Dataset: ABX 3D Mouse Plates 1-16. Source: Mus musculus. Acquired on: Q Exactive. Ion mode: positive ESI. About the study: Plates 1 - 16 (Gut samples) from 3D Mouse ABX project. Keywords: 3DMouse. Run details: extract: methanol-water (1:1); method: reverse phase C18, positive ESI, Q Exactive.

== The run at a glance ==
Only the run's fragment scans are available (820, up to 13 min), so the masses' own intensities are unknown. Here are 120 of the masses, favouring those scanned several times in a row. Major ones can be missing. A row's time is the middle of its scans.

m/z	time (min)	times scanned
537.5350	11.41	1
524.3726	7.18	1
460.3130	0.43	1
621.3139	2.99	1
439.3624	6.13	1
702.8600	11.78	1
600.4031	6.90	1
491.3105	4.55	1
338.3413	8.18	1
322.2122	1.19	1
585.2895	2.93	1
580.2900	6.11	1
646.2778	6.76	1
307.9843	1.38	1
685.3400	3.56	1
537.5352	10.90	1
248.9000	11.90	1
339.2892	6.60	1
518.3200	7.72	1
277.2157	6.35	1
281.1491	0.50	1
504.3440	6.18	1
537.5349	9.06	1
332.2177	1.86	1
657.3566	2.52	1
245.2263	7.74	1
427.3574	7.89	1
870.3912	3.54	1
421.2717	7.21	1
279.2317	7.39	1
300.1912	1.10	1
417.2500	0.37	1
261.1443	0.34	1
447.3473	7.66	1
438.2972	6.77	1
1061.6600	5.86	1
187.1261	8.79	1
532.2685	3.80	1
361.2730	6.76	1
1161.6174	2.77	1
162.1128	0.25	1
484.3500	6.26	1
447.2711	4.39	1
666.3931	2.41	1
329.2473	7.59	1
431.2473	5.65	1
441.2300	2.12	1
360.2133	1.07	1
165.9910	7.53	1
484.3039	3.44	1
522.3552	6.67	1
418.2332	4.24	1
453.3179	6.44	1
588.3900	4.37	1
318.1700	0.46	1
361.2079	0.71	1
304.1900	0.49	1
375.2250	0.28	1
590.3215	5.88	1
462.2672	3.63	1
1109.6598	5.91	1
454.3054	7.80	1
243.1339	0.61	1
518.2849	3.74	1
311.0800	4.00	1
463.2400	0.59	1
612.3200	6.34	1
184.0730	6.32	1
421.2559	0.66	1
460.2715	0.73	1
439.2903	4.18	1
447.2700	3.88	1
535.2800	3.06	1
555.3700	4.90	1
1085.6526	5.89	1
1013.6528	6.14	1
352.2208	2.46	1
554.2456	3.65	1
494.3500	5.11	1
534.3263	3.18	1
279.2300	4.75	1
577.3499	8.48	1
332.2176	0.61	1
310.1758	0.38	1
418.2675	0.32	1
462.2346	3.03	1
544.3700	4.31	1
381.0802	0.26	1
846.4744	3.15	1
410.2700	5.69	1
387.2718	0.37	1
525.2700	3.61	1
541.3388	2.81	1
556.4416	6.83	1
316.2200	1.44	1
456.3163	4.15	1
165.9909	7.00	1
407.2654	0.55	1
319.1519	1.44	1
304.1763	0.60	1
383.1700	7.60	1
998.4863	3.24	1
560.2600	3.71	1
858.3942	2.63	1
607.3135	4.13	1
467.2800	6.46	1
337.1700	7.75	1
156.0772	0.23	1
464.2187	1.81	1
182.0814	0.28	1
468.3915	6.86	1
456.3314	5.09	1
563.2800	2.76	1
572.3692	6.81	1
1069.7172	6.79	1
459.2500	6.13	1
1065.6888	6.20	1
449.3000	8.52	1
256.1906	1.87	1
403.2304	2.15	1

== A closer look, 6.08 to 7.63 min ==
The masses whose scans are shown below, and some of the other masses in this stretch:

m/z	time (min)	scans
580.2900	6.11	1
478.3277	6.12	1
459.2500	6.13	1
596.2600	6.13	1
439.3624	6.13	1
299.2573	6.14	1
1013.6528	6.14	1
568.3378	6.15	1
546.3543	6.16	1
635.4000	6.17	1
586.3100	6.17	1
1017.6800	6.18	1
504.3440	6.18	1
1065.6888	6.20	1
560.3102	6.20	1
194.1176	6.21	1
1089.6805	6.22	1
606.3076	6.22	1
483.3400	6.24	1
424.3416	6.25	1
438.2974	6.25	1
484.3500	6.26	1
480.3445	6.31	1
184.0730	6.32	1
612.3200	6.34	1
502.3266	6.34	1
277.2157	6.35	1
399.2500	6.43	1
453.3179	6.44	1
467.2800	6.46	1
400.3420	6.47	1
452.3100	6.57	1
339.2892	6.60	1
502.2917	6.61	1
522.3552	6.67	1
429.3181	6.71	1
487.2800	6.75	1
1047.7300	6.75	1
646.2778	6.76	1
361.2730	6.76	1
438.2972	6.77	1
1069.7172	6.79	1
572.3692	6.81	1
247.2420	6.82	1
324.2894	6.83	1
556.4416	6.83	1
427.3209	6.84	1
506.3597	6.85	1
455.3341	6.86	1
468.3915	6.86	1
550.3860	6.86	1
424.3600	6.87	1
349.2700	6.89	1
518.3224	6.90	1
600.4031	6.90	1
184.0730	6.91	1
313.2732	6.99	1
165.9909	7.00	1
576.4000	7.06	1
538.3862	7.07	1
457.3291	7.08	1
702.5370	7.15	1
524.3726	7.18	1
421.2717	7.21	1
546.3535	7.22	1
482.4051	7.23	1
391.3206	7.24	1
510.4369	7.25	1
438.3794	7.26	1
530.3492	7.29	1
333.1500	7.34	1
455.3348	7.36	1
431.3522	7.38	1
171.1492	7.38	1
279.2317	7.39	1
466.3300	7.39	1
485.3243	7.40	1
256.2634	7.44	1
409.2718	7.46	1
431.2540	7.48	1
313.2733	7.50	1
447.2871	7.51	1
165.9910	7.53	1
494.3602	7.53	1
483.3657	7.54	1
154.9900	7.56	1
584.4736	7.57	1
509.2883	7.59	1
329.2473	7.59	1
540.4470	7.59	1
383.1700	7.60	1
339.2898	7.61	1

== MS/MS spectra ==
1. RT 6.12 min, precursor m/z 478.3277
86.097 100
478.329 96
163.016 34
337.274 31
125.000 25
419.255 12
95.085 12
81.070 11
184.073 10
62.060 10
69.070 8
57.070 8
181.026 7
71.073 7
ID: Probably LPC 16:0, C24H50NO7P, as [M+H-H2O]+. (p = 0.80).
Peak formulas, by exact mass: 478.329 C24H49NO6P+ precursor; 419.255 C21H40O6P+ (loss of C3H9N); 337.274 C21H37O3+; 184.073 C5H15NO4P+; 181.026 C5H10O5P+; 163.016 C5H8O4P+; 125.000 C2H6O4P+; 95.085 C7H11+; 86.097 C5H12N+; 81.070 C6H9+; 69.070 C5H9+; 62.060 C2H8NO+; 57.070 C4H9+

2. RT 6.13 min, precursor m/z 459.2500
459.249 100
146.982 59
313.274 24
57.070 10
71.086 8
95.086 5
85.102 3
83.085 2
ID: Ion formula probably C21H41NaO7P+. (p = 0.59). Likely class: Glycerophospholipids.
Structure candidates for C21H41O7P [M+Na]+, most likely first: CCCCCCCCCCCCCCCC(=O)OCC(O)COP1(=O)OCCO1 (in silico), p=0.12; none of these, p=0.88
Peak formulas, by exact mass: 459.249 C21H41NaO7P+ precursor; 313.274 C19H37O3+; 146.982 C2H5NaO4P+; 95.086 C7H11+; 85.102 C6H13+; 71.086 C5H11+; 57.070 C4H9+

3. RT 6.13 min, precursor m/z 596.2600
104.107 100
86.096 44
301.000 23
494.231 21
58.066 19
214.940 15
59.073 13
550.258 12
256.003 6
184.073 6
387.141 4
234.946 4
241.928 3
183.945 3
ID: By mass alone: 104.107 C5H14NO+, 86.096 C5H12N+, 58.066 C3H8N+.

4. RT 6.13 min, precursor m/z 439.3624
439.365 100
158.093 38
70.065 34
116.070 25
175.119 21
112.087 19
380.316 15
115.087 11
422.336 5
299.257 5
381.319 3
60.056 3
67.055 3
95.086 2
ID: A weak lead: FA 18:1 amide of arginine, C24H46N4O3, [M+H]+. This scan alone may not settle the call. (p = 0.61).
Peak formulas, by exact mass: 439.365 C24H47N4O3+ precursor; 422.336 C24H44N3O3+ (loss of NH3); 380.316 C23H42NO3+ (loss of CH5N3); 299.257 C18H35O3+; 175.119 C6H15N4O2+; 158.093 C6H12N3O2+; 116.070 C5H10NO2+; 115.087 C5H11N2O+; 112.087 C5H10N3+; 95.086 C7H11+; 70.065 C4H8N+; 67.055 C5H7+

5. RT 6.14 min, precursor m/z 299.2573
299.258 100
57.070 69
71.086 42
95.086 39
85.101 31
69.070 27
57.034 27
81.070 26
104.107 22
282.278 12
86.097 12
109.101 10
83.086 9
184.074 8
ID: By mass alone: 109.101 C8H13+, 95.086 C7H11+, 86.097 C5H12N+, 85.101 C6H13+, 83.086 C6H11+, 81.070 C6H9+, 71.086 C5H11+, 69.070 C5H9+, 57.070 C4H9+, 57.034 C3H5O+.

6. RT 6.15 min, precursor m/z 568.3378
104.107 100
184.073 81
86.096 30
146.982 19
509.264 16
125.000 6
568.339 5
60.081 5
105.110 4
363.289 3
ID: A weak lead: LPC 22:6, C30H50NO7P, [M+H]+. (p = 0.55).
Peak formulas, by exact mass: 568.339 C30H51NO7P+ precursor; 509.264 C27H42O7P+ (loss of C3H9N); 184.073 C5H15NO4P+; 125.000 C2H6O4P+; 104.107 C5H14NO+; 86.096 C5H12N+; 60.081 C3H10N+

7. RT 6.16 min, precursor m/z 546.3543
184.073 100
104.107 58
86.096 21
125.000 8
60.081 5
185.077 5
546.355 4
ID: Fragments are those of a lysophosphatidylcholine. Mass fits LPC 20:3, C28H52NO7P, as [M+H]+.
Peak formulas, by exact mass: 546.355 C28H53NO7P+ precursor; 184.073 C5H15NO4P+; 125.000 C2H6O4P+; 104.107 C5H14NO+; 86.096 C5H12N+; 60.081 C3H10N+

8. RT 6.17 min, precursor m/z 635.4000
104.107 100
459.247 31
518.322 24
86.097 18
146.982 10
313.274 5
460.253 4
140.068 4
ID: By mass alone: 104.107 C5H14NO+, 86.097 C5H12N+.

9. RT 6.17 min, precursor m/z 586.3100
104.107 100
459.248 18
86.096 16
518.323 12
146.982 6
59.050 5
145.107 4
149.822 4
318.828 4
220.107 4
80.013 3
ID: By mass alone: 104.107 C5H14NO+, 86.096 C5H12N+.

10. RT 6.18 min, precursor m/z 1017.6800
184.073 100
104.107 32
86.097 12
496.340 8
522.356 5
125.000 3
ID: By mass alone: 104.107 C5H14NO+, 86.097 C5H12N+.

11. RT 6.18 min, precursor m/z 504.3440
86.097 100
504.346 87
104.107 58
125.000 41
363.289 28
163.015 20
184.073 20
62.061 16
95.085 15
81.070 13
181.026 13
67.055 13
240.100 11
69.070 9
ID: Ion formula probably C26H51NO6P+. (p = 0.84).
Peak formulas, by exact mass: 504.346 C26H51NO6P+ precursor; 363.289 C23H39O3+; 240.100 C8H19NO5P+; 184.073 C5H15NO4P+; 181.026 C5H10O5P+; 163.015 C5H8O4P+; 125.000 C2H6O4P+; 104.107 C5H14NO+; 95.085 C7H11+; 86.097 C5H12N+; 81.070 C6H9+; 69.070 C5H9+; 67.055 C5H7+; 62.061 C2H8NO+

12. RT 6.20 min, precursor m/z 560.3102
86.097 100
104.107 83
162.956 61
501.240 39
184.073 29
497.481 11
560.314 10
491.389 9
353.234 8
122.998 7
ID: C26H52KNO7P+; most likely C26H52NO7P as [M+K]+. No structure assigned. (p = 0.91).
Peak formulas, by exact mass: 560.314 C26H52KNO7P+ precursor; 501.240 C23H43KO7P+ (loss of C3H9N); 162.956 C2H5KO4P+; 104.107 C5H14NO+; 86.097 C5H12N+

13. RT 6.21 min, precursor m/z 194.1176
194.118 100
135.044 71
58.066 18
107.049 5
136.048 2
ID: Tentatively (4-carboxyphenyl)methyl-trimethylazanium, C[N+](C)(C)Cc1ccc(C(=O)O)cc1 (C11H16NO2, [M]+). (p = 0.58).
Structure candidates for C11H16NO2 [M]+, most likely first: (4-carboxyphenyl)methyl-trimethylazanium, C[N+](C)(C)Cc1ccc(C(=O)O)cc1, p=0.58; (3-carboxyphenyl)methyl-trimethylazanium, C[N+](C)(C)Cc1cccc(C(=O)O)c1, p=0.06; none of these, p=0.36
Peak formulas, by exact mass: 194.118 C11H16NO2+ precursor; 135.044 C8H7O2+ (loss of C3H9N); 107.049 C7H7O+ (loss of C4H9NO); 58.066 C3H8N+

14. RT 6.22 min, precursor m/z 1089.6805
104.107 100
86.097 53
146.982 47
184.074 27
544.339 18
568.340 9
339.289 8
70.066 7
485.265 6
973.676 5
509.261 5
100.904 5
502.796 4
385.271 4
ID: Ion formula probably C54H104N2NaO14P2+. (p = 0.62).
Peak formulas, by exact mass: 146.982 C2H5NaO4P+; 104.107 C5H14NO+; 86.097 C5H12N+; 70.066 C4H8N+

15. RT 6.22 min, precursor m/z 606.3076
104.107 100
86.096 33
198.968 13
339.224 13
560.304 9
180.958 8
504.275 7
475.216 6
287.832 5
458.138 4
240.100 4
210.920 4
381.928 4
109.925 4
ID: By mass alone: 104.107 C5H14NO+, 86.096 C5H12N+.

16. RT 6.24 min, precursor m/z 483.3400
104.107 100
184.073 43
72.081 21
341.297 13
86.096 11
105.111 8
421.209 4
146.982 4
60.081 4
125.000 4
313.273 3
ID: By mass alone: 104.107 C5H14NO+, 86.096 C5H12N+, 72.081 C4H10N+.

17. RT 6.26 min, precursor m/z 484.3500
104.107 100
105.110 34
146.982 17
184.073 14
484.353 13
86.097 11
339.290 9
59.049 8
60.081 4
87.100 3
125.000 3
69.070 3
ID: By mass alone: 104.107 C5H14NO+, 86.097 C5H12N+, 59.049 C3H7O+.

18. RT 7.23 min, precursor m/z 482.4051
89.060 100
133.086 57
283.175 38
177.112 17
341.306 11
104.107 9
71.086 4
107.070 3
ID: C25H56NO7+; most likely C25H52O7 as [M+NH4]+. No structure assigned. (p = 0.88). Likely class: Organooxygen compounds.
Structure candidates for C25H52O7 [M+NH4]+, most likely first: CCCCCCCCCCCCCOCCOCCOCCOCCOCCOCCO, p=0.27; CCCCCCCCCCCC(C)OCCOCCOCCOCCOCCOCCO (in silico), p=0.08; none of these, p=0.65
Peak formulas, by exact mass: 283.175 C12H27O7+

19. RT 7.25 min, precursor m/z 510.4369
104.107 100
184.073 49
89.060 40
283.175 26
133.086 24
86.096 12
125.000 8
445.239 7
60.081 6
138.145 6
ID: By mass alone: 133.086 C6H13O3+, 104.107 C5H14NO+, 89.060 C4H9O2+, 86.096 C5H12N+, 60.081 C3H10N+.

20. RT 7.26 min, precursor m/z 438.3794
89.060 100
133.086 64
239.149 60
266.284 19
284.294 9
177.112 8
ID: C23H52NO6+; most likely C23H48O6 as [M+NH4]+. No structure assigned. (p = 0.86). Likely class: Organooxygen compounds.
Structure candidates for C23H48O6 [M+NH4]+, most likely first: CCCCCCCCCCCC(C)OCCOCCOCCOCCOCCO (in silico), p=0.12; 2-[2-[2-[2-(2-tridecoxyethoxy)ethoxy]ethoxy]ethoxy]ethanol, CCCCCCCCCCCCCOCCOCCOCCOCCOCCO, p=0.11; none of these, p=0.77
Peak formulas, by exact mass: 239.149 C10H23O6+

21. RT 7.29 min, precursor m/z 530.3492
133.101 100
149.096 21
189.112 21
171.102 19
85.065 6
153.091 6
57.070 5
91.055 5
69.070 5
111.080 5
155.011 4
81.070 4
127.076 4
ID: C31H48NO6+; most likely C31H44O6 as [M+NH4]+. No structure assigned. (p = 0.89).
Peak formulas, by exact mass: 189.112 C9H17O4+; 171.102 C9H15O3+; 153.091 C9H13O2+; 149.096 C10H13O+; 133.101 C10H13+; 111.080 C7H11O+; 91.055 C7H7+; 85.065 C5H9O+; 81.070 C6H9+; 69.070 C5H9+; 57.070 C4H9+

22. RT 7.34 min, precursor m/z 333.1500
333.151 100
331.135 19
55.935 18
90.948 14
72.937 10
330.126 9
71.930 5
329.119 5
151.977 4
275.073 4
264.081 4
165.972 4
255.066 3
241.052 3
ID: Probably not a sample metabolite as such: iron adduct ion, FeC16H27N3O+. (p = 0.64)

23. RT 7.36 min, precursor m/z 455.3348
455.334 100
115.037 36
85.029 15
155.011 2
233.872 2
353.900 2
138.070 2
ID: Ion formula probably C24H48NaO6+. (p = 0.73).
Peak formulas, by exact mass: 455.334 C24H48NaO6+ precursor; 115.037 C3H8NaO3+; 85.029 C4H5O2+

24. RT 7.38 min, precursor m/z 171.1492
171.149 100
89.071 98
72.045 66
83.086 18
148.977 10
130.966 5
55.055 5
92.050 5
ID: Tentatively 3-Cyclohexyl-1,1-dimethylurea, CN(C)C(=O)NC1CCCCC1 (C9H18N2O, [M+H]+). (p = 0.59).
Structure candidates for C9H18N2O [M+H]+, most likely first: 3-Cyclohexyl-1,1-dimethylurea, CN(C)C(=O)NC1CCCCC1, p=0.59; none of these, p=0.41
Peak formulas, by exact mass: 171.149 C9H19N2O+ precursor; 92.050 C6H6N+; 89.071 C3H9N2O+ (loss of C6H10); 83.086 C6H11+ (loss of C3H8N2O); 72.045 C3H6NO+ (loss of C6H13N); 55.055 C4H7+

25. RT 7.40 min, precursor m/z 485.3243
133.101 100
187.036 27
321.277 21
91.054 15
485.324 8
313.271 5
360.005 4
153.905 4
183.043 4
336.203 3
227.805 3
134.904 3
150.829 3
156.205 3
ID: By mass alone: 133.101 C10H13+, 91.054 C7H7+.

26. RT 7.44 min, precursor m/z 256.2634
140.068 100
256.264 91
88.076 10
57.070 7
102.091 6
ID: C16H34NO+; most likely C16H33NO as [M+H]+. No structure assigned.

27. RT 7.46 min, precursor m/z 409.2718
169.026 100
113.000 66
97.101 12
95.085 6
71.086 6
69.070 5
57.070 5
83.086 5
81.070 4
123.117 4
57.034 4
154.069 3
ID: C20H42O6P+; most likely C20H41O6P as [M+H]+. No structure assigned. (p = 0.89).
Structure candidates for C20H41O6P [M+H]+, most likely first: CCCCCCCCCCCCCCCC1OCC(COP(=O)(O)OC)O1 (in silico), p=0.19; none of these, p=0.81
Peak formulas, by exact mass: 169.026 C4H10O5P+; 123.117 C9H15+; 113.000 CH6O4P+; 97.101 C7H13+; 95.085 C7H11+; 83.086 C6H11+; 81.070 C6H9+; 71.086 C5H11+; 69.070 C5H9+; 57.070 C4H9+

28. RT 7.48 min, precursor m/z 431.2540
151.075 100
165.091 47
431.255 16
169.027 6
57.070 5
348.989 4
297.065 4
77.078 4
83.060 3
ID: Appears at about the same time as scan 27, and the two masses fit one molecule, C20H41O6P, as [M+H]+ there and [M+Na]+ here. That would make the ion C20H41NaO6P+.
Peak formulas, by exact mass: 431.255 C20H41NaO6P+ precursor; 165.091 C10H13O2+; 151.075 C9H11O2+; 57.070 C4H9+

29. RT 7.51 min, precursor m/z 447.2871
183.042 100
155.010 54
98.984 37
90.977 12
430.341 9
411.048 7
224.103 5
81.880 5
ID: Ion formula probably C23H44O6P+. This ion alone may not settle the call. (p = 0.67).
Peak formulas, by exact mass: 183.042 C5H12O5P+; 155.010 C3H8O5P+; 98.984 H4O4P+

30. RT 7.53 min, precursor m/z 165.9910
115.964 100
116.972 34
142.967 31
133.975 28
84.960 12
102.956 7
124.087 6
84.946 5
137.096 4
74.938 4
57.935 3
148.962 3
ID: Reads as inorganic or metal-containing ion. (p = 0.80)

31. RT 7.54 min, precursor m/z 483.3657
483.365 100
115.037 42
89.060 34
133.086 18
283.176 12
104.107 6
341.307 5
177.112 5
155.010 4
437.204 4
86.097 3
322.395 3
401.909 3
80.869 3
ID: C26H52NaO6+; most likely C26H52O6 as [M+Na]+. No structure assigned. (p = 0.79).
Peak formulas, by exact mass: 483.365 C26H52NaO6+ precursor; 341.307 C21H41O3+; 115.037 C3H8NaO3+

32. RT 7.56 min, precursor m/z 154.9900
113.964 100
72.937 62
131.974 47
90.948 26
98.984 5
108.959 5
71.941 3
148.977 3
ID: Reads as inorganic or metal-containing ion. (p = 0.80)

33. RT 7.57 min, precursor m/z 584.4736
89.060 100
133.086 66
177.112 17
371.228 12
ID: [M+NH4]+ of C30H62O9; a weak lead is CCCCCCCCCCCCCCOCCOCCOCCOCCOCCOCCOCCOCCO or something close to it. (p = 0.60). Likely class: Organooxygen compounds.
Peak formulas, by exact mass: 371.228 C16H35O9+; 177.112 C8H17O4+; 133.086 C6H13O3+; 89.060 C4H9O2+

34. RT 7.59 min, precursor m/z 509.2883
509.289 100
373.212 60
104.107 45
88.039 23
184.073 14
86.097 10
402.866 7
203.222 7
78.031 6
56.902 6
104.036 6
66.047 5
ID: By mass alone: 104.107 C5H14NO+, 88.039 C3H6NO2+, 86.097 C5H12N+.

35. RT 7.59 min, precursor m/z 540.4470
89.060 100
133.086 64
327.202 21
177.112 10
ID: [M+NH4]+ of C28H58O8; a weak lead is CCCCCCCCCCCCCCOCCOCCOCCOCCOCCOCCOCCO or something close to it. (p = 0.60).
Peak formulas, by exact mass: 327.202 C14H31O8+

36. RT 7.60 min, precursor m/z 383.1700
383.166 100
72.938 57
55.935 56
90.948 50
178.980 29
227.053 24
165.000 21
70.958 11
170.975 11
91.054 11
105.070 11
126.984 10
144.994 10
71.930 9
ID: Probably not a sample metabolite as such: iron adduct ion, FeC13H33N3O6+. (p = 0.82)

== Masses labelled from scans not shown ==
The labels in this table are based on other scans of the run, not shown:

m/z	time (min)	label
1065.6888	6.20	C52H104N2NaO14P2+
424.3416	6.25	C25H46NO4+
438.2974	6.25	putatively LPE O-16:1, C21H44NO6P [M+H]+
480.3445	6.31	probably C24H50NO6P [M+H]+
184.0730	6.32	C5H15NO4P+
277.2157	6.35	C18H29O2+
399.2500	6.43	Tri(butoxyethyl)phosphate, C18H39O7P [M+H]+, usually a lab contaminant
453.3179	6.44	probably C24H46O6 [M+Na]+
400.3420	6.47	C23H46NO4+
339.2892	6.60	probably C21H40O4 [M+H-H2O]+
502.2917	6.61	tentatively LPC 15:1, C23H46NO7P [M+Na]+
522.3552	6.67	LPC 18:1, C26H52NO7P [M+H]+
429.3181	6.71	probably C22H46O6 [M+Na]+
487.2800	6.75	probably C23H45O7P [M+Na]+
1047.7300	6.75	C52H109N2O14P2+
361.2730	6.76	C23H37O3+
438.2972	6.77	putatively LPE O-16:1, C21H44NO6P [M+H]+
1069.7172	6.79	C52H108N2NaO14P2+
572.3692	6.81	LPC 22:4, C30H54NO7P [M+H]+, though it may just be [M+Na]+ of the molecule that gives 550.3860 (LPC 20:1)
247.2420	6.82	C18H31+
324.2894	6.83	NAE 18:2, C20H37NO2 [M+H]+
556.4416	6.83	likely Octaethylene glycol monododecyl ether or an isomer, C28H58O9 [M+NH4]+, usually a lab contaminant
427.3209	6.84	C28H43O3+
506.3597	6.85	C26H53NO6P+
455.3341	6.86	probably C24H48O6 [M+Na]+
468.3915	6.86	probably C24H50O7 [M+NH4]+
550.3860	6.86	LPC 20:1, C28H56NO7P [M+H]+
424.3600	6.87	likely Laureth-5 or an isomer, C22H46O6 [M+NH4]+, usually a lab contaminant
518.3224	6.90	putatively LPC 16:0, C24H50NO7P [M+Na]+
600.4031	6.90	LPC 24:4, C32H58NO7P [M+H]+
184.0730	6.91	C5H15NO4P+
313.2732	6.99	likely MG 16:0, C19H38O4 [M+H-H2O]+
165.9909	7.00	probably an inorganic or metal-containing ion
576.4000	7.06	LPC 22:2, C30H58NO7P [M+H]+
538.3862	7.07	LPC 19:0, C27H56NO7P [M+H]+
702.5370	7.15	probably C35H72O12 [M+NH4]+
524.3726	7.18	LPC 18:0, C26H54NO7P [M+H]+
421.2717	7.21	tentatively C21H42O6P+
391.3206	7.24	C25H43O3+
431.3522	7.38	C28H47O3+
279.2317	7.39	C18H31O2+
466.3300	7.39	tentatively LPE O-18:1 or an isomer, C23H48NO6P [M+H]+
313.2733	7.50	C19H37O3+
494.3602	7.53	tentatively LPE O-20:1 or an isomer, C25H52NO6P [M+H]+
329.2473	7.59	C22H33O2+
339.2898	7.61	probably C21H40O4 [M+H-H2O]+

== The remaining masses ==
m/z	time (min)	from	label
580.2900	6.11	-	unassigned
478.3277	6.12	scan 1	likely LPC 16:0, C24H50NO7P [M+H-H2O]+
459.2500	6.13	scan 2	tentatively C21H41NaO7P+
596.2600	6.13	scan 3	unassigned
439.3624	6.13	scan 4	tentatively FA 18:1 amide of arginine, C24H46N4O3 [M+H]+
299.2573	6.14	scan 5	unassigned
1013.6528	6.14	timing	probably [2M+Na]+ of the molecule that gives 478.3277 (likely LPC 16:0)
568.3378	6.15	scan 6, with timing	tentatively LPC 22:6, C30H50NO7P [M+H]+, though it may just be [M+Na]+ of the molecule that gives 546.3543 (LPC 20:3)
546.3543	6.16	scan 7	LPC 20:3, C28H52NO7P [M+H]+
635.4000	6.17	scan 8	unassigned
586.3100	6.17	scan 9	unassigned
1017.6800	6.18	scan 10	unassigned
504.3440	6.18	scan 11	tentatively C26H51NO6P+
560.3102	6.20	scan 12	probably C26H52NO7P [M+K]+
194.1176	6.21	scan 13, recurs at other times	tentatively (4-carboxyphenyl)methyl-trimethylazanium, C11H16NO2 [M]+, usually a lab contaminant (perhaps background, or a peak's tail)
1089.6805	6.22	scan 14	tentatively C54H104N2NaO14P2+
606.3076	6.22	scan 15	unassigned
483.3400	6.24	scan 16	unassigned
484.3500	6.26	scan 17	unassigned
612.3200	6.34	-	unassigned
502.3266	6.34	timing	probably [M+Na]+ of the molecule that gives 480.3445 (C24H50NO6P)
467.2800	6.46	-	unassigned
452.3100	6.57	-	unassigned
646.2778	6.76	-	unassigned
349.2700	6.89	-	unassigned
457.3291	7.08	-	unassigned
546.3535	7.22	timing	probably [M+Na]+ of the molecule that gives 524.3726 (LPC 18:0)
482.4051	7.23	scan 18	probably C25H52O7 [M+NH4]+
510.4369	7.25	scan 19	unassigned
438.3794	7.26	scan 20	probably C23H48O6 [M+NH4]+
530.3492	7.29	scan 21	probably C31H44O6 [M+NH4]+
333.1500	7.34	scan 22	probably an iron adduct ion
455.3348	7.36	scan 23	tentatively C24H48NaO6+
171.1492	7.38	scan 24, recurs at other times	tentatively 3-Cyclohexyl-1,1-dimethylurea, C9H18N2O [M+H]+ (perhaps background, or a peak's tail)
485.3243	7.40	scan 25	unassigned
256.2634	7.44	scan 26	probably C16H33NO [M+H]+
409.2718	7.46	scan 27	probably C20H41O6P [M+H]+
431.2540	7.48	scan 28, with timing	probably [M+Na]+ of the molecule that gives 409.2718 (C20H41O6P)
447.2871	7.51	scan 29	tentatively C23H44O6P+
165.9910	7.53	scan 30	probably an inorganic or metal-containing ion
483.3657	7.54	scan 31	probably C26H52O6 [M+Na]+
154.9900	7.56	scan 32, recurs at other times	probably an inorganic or metal-containing ion (perhaps background, or a peak's tail)
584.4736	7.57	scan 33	tentatively CCCCCCCCCCCCCCOCCOCCOCCOCCOCCOCCOCCOCCO or an isomer, C30H62O9 [M+NH4]+, usually a lab contaminant
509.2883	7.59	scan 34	unassigned
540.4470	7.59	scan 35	tentatively CCCCCCCCCCCCCCOCCOCCOCCOCCOCCOCCOCCO or an isomer, C28H58O8 [M+NH4]+, usually a lab contaminant
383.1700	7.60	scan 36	probably an iron adduct ion

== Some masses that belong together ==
- At 6.12 min, 2 masses probably come from one molecule, likely LPC 16:0 (C24H50NO7P): 478.3277 [M+H-H2O]+ and 1013.6528 [2M+Na]+.
- At 6.31 min, 2 masses probably come from one molecule, C24H50NO6P: 480.3445 [M+H]+ and 502.3266 [M+Na]+.
- At 7.18 min, 2 masses probably come from one molecule, LPC 18:0 (C26H54NO7P): 524.3726 [M+H]+ and 546.3535 [M+Na]+.
- At 7.46 min, 2 masses probably come from one molecule, C20H41O6P: 409.2718 [M+H]+ and 431.2540 [M+Na]+.